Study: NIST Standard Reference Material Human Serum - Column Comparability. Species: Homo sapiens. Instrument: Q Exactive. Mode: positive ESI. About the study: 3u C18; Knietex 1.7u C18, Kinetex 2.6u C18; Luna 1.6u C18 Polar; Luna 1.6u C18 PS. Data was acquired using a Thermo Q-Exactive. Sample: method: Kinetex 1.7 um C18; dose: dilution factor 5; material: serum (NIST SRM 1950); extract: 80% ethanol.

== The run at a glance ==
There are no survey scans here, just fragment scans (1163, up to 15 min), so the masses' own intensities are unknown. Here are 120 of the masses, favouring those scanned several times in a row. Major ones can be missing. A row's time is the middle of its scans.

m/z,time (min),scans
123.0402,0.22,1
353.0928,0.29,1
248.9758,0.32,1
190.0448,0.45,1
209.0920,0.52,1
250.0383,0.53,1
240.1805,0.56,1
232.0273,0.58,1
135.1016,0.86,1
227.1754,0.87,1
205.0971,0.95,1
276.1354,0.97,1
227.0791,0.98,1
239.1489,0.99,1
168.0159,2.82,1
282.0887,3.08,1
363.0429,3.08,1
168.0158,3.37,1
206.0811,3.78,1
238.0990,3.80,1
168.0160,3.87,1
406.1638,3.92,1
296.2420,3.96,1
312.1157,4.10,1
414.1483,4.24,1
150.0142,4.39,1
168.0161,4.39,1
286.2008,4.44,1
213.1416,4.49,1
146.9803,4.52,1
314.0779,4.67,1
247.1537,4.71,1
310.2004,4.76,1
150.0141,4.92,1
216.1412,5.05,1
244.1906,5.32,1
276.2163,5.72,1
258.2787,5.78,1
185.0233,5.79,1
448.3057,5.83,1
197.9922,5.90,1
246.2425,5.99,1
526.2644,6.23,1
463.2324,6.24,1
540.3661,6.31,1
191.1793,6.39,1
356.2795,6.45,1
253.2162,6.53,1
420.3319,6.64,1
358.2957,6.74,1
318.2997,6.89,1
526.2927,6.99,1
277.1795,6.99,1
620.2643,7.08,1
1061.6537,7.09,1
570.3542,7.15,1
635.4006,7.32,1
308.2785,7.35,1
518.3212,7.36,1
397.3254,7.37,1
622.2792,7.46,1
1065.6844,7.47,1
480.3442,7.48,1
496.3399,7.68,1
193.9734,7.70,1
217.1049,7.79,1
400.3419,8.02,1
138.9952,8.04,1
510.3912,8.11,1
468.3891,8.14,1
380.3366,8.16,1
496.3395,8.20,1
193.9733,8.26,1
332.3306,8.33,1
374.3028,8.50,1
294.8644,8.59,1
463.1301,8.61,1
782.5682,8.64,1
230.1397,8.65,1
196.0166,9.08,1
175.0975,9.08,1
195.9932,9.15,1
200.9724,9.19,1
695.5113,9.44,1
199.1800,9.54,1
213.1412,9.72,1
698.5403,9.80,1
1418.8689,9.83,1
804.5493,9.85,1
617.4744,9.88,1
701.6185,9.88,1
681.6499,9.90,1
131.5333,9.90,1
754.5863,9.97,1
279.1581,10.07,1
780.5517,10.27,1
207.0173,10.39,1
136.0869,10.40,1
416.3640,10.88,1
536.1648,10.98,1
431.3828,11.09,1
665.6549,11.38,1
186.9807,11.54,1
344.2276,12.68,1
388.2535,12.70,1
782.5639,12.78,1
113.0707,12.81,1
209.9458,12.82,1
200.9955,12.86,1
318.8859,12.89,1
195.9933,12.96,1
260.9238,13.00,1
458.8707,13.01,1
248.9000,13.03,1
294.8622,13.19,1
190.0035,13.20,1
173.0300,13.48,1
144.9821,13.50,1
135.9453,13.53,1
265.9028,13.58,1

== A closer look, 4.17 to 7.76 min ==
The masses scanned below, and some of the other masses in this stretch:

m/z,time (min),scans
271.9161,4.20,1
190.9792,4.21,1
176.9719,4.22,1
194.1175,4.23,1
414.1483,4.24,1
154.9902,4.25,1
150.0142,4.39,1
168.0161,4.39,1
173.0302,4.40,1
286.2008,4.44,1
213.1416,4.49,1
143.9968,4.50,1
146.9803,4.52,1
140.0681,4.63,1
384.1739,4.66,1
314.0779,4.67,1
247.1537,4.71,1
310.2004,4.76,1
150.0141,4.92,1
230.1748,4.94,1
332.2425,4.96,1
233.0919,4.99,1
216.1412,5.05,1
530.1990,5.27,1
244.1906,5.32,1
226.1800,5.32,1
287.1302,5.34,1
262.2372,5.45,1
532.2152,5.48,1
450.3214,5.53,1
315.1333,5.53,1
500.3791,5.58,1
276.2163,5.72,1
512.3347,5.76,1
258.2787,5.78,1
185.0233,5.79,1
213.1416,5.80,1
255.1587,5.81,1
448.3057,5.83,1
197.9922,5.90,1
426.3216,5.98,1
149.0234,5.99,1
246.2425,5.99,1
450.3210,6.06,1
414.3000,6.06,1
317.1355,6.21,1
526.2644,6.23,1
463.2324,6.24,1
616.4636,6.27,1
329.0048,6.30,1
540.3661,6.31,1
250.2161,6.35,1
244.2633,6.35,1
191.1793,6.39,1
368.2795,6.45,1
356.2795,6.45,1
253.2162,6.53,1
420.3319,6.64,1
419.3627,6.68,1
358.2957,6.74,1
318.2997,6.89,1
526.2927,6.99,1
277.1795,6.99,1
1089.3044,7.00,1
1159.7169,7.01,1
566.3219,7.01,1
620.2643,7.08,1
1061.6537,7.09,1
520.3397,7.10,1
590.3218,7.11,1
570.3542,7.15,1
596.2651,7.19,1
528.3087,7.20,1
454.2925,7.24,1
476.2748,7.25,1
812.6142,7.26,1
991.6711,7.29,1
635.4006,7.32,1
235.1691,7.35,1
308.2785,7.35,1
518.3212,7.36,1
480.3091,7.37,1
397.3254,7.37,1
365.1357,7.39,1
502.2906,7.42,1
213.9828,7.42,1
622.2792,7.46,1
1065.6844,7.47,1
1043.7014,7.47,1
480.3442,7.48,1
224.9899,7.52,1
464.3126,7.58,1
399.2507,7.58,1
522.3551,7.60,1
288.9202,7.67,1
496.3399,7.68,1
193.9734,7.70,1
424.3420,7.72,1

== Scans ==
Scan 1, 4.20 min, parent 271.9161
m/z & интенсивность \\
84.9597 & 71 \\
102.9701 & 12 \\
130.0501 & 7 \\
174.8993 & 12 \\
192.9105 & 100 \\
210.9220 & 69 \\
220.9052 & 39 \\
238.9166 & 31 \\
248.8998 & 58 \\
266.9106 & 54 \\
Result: Likely inorganic or metal-containing ion. Estimated probability 0.80.

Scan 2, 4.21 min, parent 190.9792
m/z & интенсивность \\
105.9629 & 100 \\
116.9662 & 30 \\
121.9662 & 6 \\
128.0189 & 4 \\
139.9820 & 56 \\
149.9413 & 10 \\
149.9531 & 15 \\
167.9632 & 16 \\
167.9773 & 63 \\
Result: Likely inorganic or metal-containing ion. Estimated probability 0.80.

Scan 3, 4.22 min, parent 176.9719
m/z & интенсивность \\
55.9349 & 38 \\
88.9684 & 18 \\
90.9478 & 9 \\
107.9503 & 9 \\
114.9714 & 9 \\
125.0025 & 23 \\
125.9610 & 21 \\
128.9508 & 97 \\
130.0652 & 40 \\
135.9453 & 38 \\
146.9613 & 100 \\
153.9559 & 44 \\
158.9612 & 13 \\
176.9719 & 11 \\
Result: Likely inorganic or metal-containing ion. Estimated probability 0.80.

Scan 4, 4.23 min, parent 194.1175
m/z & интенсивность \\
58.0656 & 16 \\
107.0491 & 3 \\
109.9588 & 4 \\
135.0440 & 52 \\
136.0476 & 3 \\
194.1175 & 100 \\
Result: C11H16NO2+; most likely C11H16NO2 as [M]+. No structure assigned. Estimated probability 0.88.
Assigned peaks: m/z 58.0656 C3H8N+ | m/z 107.0491 C7H7O+ | m/z 135.0440 C8H7O2+ | m/z 194.1175 C11H16NO2+ precursor
Candidates for C11H16NO2 [M]+, with the chance of each: (4-carboxyphenyl)methyl-trimethylazanium, C[N+](C)(C)Cc1ccc(C(=O)O)cc1, p=56% | (3-carboxyphenyl)methyl-trimethylazanium, C[N+](C)(C)Cc1cccc(C(=O)O)c1, p=6% | none of these, p=38%

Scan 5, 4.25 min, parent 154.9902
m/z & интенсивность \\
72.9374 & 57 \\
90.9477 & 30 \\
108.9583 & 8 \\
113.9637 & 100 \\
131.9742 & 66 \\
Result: Likely inorganic or metal-containing ion. Estimated probability 0.80.

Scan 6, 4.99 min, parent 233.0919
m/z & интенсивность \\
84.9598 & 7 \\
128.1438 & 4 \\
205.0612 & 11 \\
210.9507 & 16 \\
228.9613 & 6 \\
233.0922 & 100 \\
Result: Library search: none. No confident formula. Mass differences fit C2H4 to 205.0612.

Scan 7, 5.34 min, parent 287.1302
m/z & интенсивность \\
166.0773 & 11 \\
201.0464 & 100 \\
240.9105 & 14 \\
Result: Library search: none. Ranked ion formulas (unconfirmed): C17H20ClN2+, score 0.30.

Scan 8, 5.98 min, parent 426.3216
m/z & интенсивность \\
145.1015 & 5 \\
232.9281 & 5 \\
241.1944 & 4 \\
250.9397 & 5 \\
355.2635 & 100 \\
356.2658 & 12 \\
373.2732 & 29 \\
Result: [M+NH4]+ of C24H40O5; best candidate, uncertain: cholic acid, CC(CCC(=O)O)C1CCC2C3C(O)CC4CC(O)CCC4(C)C3CC(O)C12C. Estimated probability 0.62. Likely class: Steroids and steroid derivatives.
Assigned peaks: m/z 145.1015 C11H13+ | m/z 355.2635 C24H35O2+ | m/z 373.2732 C24H37O3+
Candidates for C24H40O5 [M+NH4]+, with the chance of each: cholic acid, CC(CCC(=O)O)C1CCC2C3C(O)CC4CC(O)CCC4(C)C3CC(O)C12C, p=62% | avicholic acid, CC(CCC(=O)O)C1C(O)CC2C3C(O)CC4CC(O)CCC4(C)C3CCC21C, p=4% | none of these, p=34%

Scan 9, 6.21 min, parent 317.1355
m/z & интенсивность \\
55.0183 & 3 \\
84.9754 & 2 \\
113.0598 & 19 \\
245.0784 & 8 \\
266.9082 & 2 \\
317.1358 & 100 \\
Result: Ion formula C16H22NaO5+; adduct and structure open. Estimated probability 0.95.
Assigned peaks: m/z 55.0183 C3H3O+ | m/z 113.0598 C6H9O2+ | m/z 245.0784 C12H14NaO4+ | m/z 317.1358 C16H22NaO5+ precursor

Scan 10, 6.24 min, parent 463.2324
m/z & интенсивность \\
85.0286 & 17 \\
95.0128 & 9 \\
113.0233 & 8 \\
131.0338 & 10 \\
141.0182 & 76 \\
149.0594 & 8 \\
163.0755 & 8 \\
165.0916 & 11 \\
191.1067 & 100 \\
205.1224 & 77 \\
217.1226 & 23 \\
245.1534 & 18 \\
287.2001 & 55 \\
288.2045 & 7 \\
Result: Ion formula C25H35O8+; adduct and structure open. Estimated probability 0.98.
Assigned peaks: m/z 85.0286 C4H5O2+ | m/z 95.0128 C5H3O2+ | m/z 113.0233 C5H5O3+ | m/z 131.0338 C5H7O4+ | m/z 141.0182 C6H5O4+ | m/z 149.0594 C9H9O2+ | m/z 163.0755 C10H11O2+ | m/z 165.0916 C10H13O2+ | m/z 191.1067 C12H15O2+ | m/z 205.1224 C13H17O2+ | m/z 217.1226 C14H17O2+ | m/z 245.1534 C16H21O2+ | m/z 287.2001 C19H27O2+

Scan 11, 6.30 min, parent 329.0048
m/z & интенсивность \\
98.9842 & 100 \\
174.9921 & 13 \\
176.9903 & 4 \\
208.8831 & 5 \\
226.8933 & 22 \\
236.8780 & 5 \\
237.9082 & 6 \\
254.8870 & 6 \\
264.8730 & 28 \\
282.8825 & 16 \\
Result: Likely inorganic or metal-containing ion. Estimated probability 0.80.

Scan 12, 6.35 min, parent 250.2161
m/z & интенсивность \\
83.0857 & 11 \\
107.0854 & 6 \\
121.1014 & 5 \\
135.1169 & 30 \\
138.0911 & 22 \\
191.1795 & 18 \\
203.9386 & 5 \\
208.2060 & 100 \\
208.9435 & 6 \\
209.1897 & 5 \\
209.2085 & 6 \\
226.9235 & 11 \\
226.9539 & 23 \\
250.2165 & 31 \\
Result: Ion formula C16H28NO+; adduct and structure open. Estimated probability 0.93.
Assigned peaks: m/z 83.0857 C6H11+ | m/z 107.0854 C8H11+ | m/z 121.1014 C9H13+ | m/z 135.1169 C10H15+ | m/z 138.0911 C8H12NO+ | m/z 191.1795 C14H23+ | m/z 208.2060 C14H26N+ | m/z 209.1897 C14H25O+ | m/z 250.2165 C16H28NO+ precursor

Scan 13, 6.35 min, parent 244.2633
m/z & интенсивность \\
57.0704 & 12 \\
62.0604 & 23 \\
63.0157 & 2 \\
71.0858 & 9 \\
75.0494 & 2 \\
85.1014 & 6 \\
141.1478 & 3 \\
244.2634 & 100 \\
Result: Ion formula C15H34NO+; adduct and structure open. Estimated probability 1.00.
Assigned peaks: m/z 57.0704 C4H9+ | m/z 62.0604 C2H8NO+ | m/z 71.0858 C5H11+ | m/z 85.1014 C6H13+ | m/z 244.2634 C15H34NO+ precursor

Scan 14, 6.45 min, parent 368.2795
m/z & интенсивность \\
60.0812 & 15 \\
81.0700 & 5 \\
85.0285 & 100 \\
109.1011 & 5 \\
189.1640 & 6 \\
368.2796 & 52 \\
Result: Ion formula C21H38NO4+; adduct and structure open. Estimated probability 1.00. Likely class: Fatty Acyls.
Assigned peaks: m/z 60.0812 C3H10N+ | m/z 81.0700 C6H9+ | m/z 85.0285 C4H5O2+ | m/z 109.1011 C8H13+ | m/z 189.1640 C14H21+ | m/z 368.2796 C21H38NO4+ precursor

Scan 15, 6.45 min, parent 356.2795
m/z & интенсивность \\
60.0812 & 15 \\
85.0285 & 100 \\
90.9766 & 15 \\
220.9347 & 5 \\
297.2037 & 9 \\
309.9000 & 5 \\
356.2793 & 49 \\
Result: C20H38NO4+; most likely C20H37NO4 as [M+H]+. No structure assigned. Estimated probability 0.92. Likely class: Fatty Acyls.
Assigned peaks: m/z 60.0812 C3H10N+ | m/z 85.0285 C4H5O2+ | m/z 356.2793 C20H38NO4+ precursor

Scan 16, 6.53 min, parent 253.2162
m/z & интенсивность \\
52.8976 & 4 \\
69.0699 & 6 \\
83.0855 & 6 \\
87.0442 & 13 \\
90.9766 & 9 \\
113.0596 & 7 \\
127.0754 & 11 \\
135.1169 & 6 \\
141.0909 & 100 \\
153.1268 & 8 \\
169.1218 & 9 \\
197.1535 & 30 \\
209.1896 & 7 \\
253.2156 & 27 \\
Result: Ion formula C16H29O2+; adduct and structure open. Estimated probability 0.99.
Assigned peaks: m/z 69.0699 C5H9+ | m/z 83.0855 C6H11+ | m/z 87.0442 C4H7O2+ | m/z 113.0596 C6H9O2+ | m/z 127.0754 C7H11O2+ | m/z 135.1169 C10H15+ | m/z 141.0909 C8H13O2+ | m/z 153.1268 C10H17O+ | m/z 169.1218 C10H17O2+ | m/z 197.1535 C12H21O2+ | m/z 209.1896 C14H25O+ | m/z 253.2156 C16H29O2+ precursor

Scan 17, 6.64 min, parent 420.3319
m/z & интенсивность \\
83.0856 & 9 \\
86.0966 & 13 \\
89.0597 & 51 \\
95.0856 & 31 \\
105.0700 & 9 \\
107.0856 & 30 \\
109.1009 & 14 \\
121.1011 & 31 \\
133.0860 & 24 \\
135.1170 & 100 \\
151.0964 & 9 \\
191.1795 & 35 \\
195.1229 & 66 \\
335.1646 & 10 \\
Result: Ion formula C22H46NO6+; adduct and structure open. Estimated probability 0.97.
Assigned peaks: m/z 83.0856 C6H11+ | m/z 95.0856 C7H11+ | m/z 105.0700 C8H9+ | m/z 107.0856 C8H11+ | m/z 109.1009 C8H13+ | m/z 121.1011 C9H13+ | m/z 135.1170 C10H15+ | m/z 151.0964 C6H15O4+ | m/z 191.1795 C14H23+ | m/z 195.1229 C8H19O5+

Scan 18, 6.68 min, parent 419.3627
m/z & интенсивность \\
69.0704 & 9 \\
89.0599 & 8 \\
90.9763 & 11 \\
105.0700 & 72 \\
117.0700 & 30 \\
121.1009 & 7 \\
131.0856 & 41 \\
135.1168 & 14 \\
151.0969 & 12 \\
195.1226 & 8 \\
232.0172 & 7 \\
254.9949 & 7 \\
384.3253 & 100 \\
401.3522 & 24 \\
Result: Ion formula C26H47N2O2+; adduct and structure open. Estimated probability 0.99.
Assigned peaks: m/z 69.0704 C5H9+ | m/z 105.0700 C8H9+ | m/z 117.0700 C9H9+ | m/z 121.1009 C9H13+ | m/z 131.0856 C10H11+ | m/z 135.1168 C10H15+ | m/z 384.3253 C26H42NO+ | m/z 401.3522 C26H45N2O+

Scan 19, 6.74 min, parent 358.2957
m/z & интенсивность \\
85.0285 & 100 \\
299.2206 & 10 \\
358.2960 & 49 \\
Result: Ion formula C20H40NO4+; adduct and structure open. Estimated probability 1.00.
Assigned peaks: m/z 85.0285 C4H5O2+ | m/z 299.2206 C17H31O4+ | m/z 358.2960 C20H40NO4+ precursor

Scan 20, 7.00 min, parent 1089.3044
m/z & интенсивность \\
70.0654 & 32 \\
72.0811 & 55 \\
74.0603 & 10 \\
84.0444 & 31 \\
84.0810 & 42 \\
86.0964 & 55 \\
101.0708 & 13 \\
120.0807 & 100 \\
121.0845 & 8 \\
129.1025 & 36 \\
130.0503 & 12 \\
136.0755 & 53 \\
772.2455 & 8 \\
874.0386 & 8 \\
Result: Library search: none. No confident formula.

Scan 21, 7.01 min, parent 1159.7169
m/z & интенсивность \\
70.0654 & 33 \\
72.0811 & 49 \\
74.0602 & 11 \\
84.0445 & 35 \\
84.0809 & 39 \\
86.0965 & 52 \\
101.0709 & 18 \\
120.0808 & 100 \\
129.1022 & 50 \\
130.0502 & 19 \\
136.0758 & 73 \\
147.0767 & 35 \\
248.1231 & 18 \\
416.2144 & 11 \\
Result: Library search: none. No confident formula.

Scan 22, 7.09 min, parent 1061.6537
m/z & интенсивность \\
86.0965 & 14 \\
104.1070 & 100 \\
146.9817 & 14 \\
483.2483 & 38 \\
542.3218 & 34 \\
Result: Ion formula C52H100N2NaO14P2+; adduct and structure open. Estimated probability 0.91. Likely class: Glycerophospholipids.
Assigned peaks: m/z 86.0965 C5H12N+ | m/z 104.1070 C5H14NO+ | m/z 146.9817 C2H5NaO4P+

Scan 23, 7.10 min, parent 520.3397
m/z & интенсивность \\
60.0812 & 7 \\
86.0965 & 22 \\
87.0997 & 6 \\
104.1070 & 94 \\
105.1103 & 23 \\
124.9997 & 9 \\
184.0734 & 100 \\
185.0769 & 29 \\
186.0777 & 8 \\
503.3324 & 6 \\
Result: [M+H]+ of LPC 18:2, C26H50NO7P (rule-based lipid annotation).
Assigned peaks: m/z 60.0812 C3H10N+ | m/z 86.0965 C5H12N+ | m/z 104.1070 C5H14NO+ | m/z 124.9997 C2H6O4P+ | m/z 184.0734 C5H15NO4P+

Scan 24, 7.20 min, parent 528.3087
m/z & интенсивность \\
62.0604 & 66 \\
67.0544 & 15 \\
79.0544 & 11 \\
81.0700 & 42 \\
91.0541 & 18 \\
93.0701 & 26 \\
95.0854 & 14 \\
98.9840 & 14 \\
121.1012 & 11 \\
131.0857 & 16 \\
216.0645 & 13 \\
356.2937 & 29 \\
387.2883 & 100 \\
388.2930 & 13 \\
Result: LPE 22:5, C27H46NO7P, [M+H]+; lysophosphatidylethanolamine by its class-specific fragments.
Assigned peaks: m/z 62.0604 C2H8NO+ | m/z 67.0544 C5H7+ | m/z 79.0544 C6H7+ | m/z 81.0700 C6H9+ | m/z 91.0541 C7H7+ | m/z 93.0701 C7H9+ | m/z 95.0854 C7H11+ | m/z 98.9840 H4O4P+ | m/z 121.1012 C9H13+ | m/z 131.0857 C10H11+ | m/z 216.0645 C12H10NO3+ | m/z 356.2937 C24H38NO+ | m/z 387.2883 C25H39O3+

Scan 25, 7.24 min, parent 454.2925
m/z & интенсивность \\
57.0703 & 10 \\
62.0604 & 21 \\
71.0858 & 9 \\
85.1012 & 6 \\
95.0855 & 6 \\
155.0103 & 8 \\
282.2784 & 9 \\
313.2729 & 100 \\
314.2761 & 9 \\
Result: Lipid: LPE 16:0 (C21H44NO7P, [M+H]+).
Assigned peaks: m/z 57.0703 C4H9+ | m/z 62.0604 C2H8NO+ | m/z 71.0858 C5H11+ | m/z 85.1012 C6H13+ | m/z 95.0855 C7H11+ | m/z 155.0103 C3H8O5P+ | m/z 282.2784 C18H36NO+ | m/z 313.2729 C19H37O3+

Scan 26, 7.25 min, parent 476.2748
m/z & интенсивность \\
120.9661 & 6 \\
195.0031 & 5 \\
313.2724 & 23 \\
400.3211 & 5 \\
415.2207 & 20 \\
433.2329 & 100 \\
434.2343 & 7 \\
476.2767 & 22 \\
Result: Comes out with scan 25, and the two masses fit one molecule, C21H44NO7P, as [M+H]+ there and [M+Na]+ here. [M+Na]+ of LPE 16:0, C21H44NO7P; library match, given at the level the spectrum supports. Compound class: lysophosphatidylethanolamine.
Assigned peaks: m/z 195.0031 C3H9NaO6P+ | m/z 313.2724 C19H37O3+ | m/z 415.2207 C19H37NaO6P+ | m/z 433.2329 C19H39NaO7P+ | m/z 476.2767 C21H44NNaO7P+ precursor

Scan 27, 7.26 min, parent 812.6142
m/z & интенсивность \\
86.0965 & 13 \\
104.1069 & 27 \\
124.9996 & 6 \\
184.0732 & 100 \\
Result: Lipid: PC 38:3 (C46H86NO8P, [M+H]+).
Assigned peaks: m/z 86.0965 C5H12N+ | m/z 104.1069 C5H14NO+ | m/z 124.9996 C2H6O4P+ | m/z 184.0732 C5H15NO4P+

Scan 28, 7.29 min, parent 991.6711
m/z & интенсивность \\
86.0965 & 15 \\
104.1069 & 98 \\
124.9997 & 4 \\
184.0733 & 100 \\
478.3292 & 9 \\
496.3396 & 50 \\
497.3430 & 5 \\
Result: Ion formula C48H101N2O14P2+; adduct and structure open. Estimated probability 0.98.
Assigned peaks: m/z 86.0965 C5H12N+ | m/z 104.1069 C5H14NO+ | m/z 124.9997 C2H6O4P+ | m/z 184.0733 C5H15NO4P+ | m/z 478.3292 C24H49NO6P+ | m/z 496.3396 C24H51NO7P+

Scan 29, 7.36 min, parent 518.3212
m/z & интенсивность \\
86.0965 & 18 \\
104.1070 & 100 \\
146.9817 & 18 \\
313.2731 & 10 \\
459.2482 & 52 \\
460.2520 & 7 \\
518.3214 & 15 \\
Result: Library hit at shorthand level: LPC 16:0 | C24H50NO7P | [M+Na]+.
Assigned peaks: m/z 86.0965 C5H12N+ | m/z 104.1070 C5H14NO+ | m/z 146.9817 C2H5NaO4P+ | m/z 313.2731 C19H37O3+ | m/z 459.2482 C21H41NaO7P+ | m/z 518.3214 C24H50NNaO7P+ precursor

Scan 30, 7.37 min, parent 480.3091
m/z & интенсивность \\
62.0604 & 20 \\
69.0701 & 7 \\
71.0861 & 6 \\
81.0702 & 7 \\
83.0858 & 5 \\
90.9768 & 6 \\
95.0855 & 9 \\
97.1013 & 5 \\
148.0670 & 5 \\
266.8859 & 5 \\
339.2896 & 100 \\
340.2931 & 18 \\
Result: Level 3: LPE 18:1 | C23H46NO7P | [M+H]+. Double-bond position and branching are not determined.
Assigned peaks: m/z 62.0604 C2H8NO+ | m/z 69.0701 C5H9+ | m/z 71.0861 C5H11+ | m/z 81.0702 C6H9+ | m/z 83.0858 C6H11+ | m/z 95.0855 C7H11+ | m/z 97.1013 C7H13+ | m/z 339.2896 C21H39O3+

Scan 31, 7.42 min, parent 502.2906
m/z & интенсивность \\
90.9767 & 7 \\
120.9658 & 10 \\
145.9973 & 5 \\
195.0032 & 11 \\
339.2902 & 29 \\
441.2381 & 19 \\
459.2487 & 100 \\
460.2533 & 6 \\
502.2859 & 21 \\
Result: Elutes with scan 30, and together they fit one molecule, C23H46NO7P, as [M+H]+ there and [M+Na]+ here. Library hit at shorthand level: LPE 18:1 | C23H46NO7P | [M+Na]+.
Assigned peaks: m/z 145.9973 C2H6NNaO3P+ | m/z 195.0032 C3H9NaO6P+ | m/z 339.2902 C21H39O3+ | m/z 441.2381 C21H39NaO6P+ | m/z 459.2487 C21H41NaO7P+ | m/z 502.2859 C23H46NNaO7P+ precursor

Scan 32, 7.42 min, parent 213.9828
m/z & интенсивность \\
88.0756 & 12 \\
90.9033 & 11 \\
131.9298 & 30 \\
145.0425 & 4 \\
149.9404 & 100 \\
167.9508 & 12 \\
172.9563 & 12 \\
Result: Likely inorganic or metal-containing ion. Estimated probability 0.80.

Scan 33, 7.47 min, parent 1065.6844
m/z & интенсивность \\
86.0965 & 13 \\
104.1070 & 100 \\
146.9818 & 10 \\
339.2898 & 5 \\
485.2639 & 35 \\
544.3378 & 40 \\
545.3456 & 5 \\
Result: Ion formula C52H104N2NaO14P2+; adduct and structure open. Estimated probability 0.99. Likely class: Glycerophospholipids.
Assigned peaks: m/z 86.0965 C5H12N+ | m/z 104.1070 C5H14NO+ | m/z 146.9818 C2H5NaO4P+

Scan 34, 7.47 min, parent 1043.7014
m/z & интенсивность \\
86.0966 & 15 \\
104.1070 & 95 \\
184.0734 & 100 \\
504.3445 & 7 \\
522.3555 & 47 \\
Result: Ion formula C52H105N2O14P2+; adduct and structure open. Estimated probability 0.99. Likely class: Glycerophospholipids.
Assigned peaks: m/z 86.0966 C5H12N+ | m/z 104.1070 C5H14NO+ | m/z 184.0734 C5H15NO4P+ | m/z 504.3445 C26H51NO6P+

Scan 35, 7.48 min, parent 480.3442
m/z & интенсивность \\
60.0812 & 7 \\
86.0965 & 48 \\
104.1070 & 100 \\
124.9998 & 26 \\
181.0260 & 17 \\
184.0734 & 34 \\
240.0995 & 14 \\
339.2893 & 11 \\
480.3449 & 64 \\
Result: C24H51NO6P+; most likely C24H50NO6P as [M+H]+. No structure assigned. Estimated probability 0.96. Likely class: Glycerophospholipids.
Assigned peaks: m/z 60.0812 C3H10N+ | m/z 86.0965 C5H12N+ | m/z 104.1070 C5H14NO+ | m/z 124.9998 C2H6O4P+ | m/z 181.0260 C5H10O5P+ | m/z 184.0734 C5H15NO4P+ | m/z 240.0995 C8H19NO5P+ | m/z 339.2893 C21H39O3+ | m/z 480.3449 C24H51NO6P+ precursor

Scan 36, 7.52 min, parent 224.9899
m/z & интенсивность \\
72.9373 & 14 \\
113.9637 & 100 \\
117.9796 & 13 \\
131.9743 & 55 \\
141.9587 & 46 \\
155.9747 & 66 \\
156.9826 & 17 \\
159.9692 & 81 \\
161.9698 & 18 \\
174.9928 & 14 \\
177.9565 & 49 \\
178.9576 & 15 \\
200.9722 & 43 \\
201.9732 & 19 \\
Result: Likely inorganic or metal-containing ion. Estimated probability 0.80.

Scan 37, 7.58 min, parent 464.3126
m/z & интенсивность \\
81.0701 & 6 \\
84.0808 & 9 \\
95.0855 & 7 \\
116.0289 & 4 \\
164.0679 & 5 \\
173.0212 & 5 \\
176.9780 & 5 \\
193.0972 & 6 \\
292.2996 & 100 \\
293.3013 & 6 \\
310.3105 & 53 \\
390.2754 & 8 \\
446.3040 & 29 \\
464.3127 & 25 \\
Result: Lipid LPE O-18:2 (C23H46NO6P, [M+H]+); chains and positions are not fixed. Estimated probability 0.93.
Assigned peaks: m/z 81.0701 C6H9+ | m/z 84.0808 C5H10N+ | m/z 95.0855 C7H11+ | m/z 173.0212 C3H10O6P+ | m/z 292.2996 C20H38N+ | m/z 310.3105 C20H40NO+ | m/z 390.2754 C20H41NO4P+ | m/z 446.3040 C23H45NO5P+ | m/z 464.3127 C23H47NO6P+ precursor

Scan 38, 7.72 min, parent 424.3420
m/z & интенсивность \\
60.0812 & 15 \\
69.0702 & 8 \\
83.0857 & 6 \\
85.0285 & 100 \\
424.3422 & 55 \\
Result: Ion formula C25H46NO4+; adduct and structure open. Estimated probability 1.00. Likely class: Fatty Acyls.
Assigned peaks: m/z 60.0812 C3H10N+ | m/z 69.0702 C5H9+ | m/z 83.0857 C6H11+ | m/z 85.0285 C4H5O2+ | m/z 424.3422 C25H46NO4+ precursor

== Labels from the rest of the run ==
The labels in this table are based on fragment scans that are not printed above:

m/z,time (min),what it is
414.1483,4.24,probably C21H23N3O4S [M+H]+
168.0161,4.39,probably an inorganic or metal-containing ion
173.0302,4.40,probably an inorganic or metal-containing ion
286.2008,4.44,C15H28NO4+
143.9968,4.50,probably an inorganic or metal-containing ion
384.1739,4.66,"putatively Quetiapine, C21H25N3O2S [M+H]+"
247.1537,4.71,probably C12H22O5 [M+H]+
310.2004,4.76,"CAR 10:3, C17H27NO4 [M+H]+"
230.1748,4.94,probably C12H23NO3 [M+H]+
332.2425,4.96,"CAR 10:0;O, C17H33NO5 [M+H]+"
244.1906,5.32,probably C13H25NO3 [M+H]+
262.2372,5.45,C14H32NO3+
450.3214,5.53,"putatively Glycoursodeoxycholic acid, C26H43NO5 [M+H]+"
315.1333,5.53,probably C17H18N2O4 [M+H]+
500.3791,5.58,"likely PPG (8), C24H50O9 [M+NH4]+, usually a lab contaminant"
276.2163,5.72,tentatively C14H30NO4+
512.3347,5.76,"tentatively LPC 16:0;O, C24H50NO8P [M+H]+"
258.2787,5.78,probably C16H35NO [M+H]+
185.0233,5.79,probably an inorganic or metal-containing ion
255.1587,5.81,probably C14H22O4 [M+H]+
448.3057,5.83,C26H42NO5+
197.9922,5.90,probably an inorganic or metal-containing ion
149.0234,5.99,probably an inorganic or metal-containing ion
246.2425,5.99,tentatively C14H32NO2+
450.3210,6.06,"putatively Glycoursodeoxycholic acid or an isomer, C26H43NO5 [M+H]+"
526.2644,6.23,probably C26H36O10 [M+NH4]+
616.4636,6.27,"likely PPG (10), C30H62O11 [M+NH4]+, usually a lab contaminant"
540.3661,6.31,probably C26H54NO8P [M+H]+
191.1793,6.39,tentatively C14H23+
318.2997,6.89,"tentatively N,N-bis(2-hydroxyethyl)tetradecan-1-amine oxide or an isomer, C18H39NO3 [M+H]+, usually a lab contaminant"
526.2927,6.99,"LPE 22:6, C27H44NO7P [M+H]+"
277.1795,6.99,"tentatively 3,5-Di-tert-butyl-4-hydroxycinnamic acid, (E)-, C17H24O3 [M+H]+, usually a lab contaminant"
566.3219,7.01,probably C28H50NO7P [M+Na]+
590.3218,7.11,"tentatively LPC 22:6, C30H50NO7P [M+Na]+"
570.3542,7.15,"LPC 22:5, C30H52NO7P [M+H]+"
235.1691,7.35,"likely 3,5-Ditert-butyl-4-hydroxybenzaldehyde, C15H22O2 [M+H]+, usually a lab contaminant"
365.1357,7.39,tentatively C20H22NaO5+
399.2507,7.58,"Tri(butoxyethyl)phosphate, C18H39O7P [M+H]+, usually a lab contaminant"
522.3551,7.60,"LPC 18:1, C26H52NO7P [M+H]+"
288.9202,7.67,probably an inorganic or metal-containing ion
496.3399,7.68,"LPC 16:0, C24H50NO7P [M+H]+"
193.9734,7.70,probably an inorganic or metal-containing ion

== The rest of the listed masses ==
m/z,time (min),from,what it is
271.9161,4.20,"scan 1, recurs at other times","probably an inorganic or metal-containing ion (perhaps background, or a peak's tail)"
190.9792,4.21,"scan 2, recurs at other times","probably an inorganic or metal-containing ion (perhaps background, or a peak's tail)"
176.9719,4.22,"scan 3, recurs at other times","probably an inorganic or metal-containing ion (perhaps background, or a peak's tail)"
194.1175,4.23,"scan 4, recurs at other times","probably C11H16NO2 [M]+ (perhaps background, or a peak's tail)"
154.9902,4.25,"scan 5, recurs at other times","probably an inorganic or metal-containing ion (perhaps background, or a peak's tail)"
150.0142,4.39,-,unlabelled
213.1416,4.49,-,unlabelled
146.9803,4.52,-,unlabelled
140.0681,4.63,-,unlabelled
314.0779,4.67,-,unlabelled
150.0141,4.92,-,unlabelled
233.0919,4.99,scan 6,unlabelled
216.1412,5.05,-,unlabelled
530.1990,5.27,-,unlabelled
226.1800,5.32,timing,probably [M+H-H2O]+ of the molecule that gives 244.1906 (C13H25NO3)
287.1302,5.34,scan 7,unlabelled
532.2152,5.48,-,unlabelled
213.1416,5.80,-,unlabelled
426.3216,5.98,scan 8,"tentatively cholic acid, C24H40O5 [M+NH4]+"
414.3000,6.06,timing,probably [M+H-2H2O]+ of the molecule that gives 450.3210 (putatively Glycoursodeoxycholic acid or an isomer)
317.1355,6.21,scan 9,C16H22NaO5+
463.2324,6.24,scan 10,C25H35O8+
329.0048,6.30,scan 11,probably an inorganic or metal-containing ion
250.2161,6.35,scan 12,C16H28NO+
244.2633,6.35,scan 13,C15H34NO+
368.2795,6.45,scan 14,C21H38NO4+
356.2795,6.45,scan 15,probably C20H37NO4 [M+H]+
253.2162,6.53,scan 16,C16H29O2+
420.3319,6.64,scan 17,C22H46NO6+
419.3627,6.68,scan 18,C26H47N2O2+
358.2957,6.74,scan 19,C20H40NO4+
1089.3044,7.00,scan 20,unlabelled
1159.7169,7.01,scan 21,unlabelled
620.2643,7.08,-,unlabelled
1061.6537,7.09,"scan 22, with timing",probably [2M+Na]+ of the molecule that gives 520.3397 (LPC 18:2)
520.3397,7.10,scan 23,"LPC 18:2, C26H50NO7P [M+H]+"
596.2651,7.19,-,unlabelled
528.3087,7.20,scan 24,"LPE 22:5, C27H46NO7P [M+H]+"
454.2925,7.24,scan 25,"LPE 16:0, C21H44NO7P [M+H]+"
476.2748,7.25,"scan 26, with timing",probably [M+Na]+ of the molecule that gives 454.2925 (LPE 16:0)
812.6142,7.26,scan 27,"PC 38:3, C46H86NO8P [M+H]+"
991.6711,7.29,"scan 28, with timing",probably [2M+H]+ of the molecule that gives 518.3212 (putatively LPC 16:0)
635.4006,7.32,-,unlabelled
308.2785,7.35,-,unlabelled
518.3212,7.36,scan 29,"putatively LPC 16:0, C24H50NO7P [M+Na]+"
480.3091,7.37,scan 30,"LPE 18:1, C23H46NO7P [M+H]+"
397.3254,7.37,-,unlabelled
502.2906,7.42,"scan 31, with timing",probably [M+Na]+ of the molecule that gives 480.3091 (LPE 18:1)
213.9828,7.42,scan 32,probably an inorganic or metal-containing ion
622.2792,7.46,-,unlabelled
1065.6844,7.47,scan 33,C52H104N2NaO14P2+
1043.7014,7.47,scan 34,C52H105N2O14P2+
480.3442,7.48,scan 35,probably C24H50NO6P [M+H]+
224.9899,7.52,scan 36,probably an inorganic or metal-containing ion
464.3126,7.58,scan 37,"LPE O-18:2, C23H46NO6P [M+H]+"
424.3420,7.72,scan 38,C25H46NO4+

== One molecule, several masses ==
- At 5.32 min, 2 masses probably come from one molecule, C13H25NO3: 244.1906 [M+H]+ and 226.1800 [M+H-H2O]+.
- At 6.06 min, 2 masses probably come from one molecule, putatively Glycoursodeoxycholic acid or an isomer (C26H43NO5): 450.3210 [M+H]+ and 414.3000 [M+H-2H2O]+.
- At 7.10 min, 2 masses probably come from one molecule, LPC 18:2 (C26H50NO7P): 520.3397 [M+H]+ and 1061.6537 [2M+Na]+.
- At 7.24 min, 2 masses probably come from one molecule, LPE 16:0 (C21H44NO7P): 454.2925 [M+H]+ and 476.2748 [M+Na]+.
- At 7.36 min, 2 masses probably come from one molecule, putatively LPC 16:0 (C24H50NO7P): 518.3212 [M+Na]+ and 991.6711 [2M+H]+.
- At 7.37 min, 2 masses probably come from one molecule, LPE 18:1 (C23H46NO7P): 480.3091 [M+H]+ and 502.2906 [M+Na]+.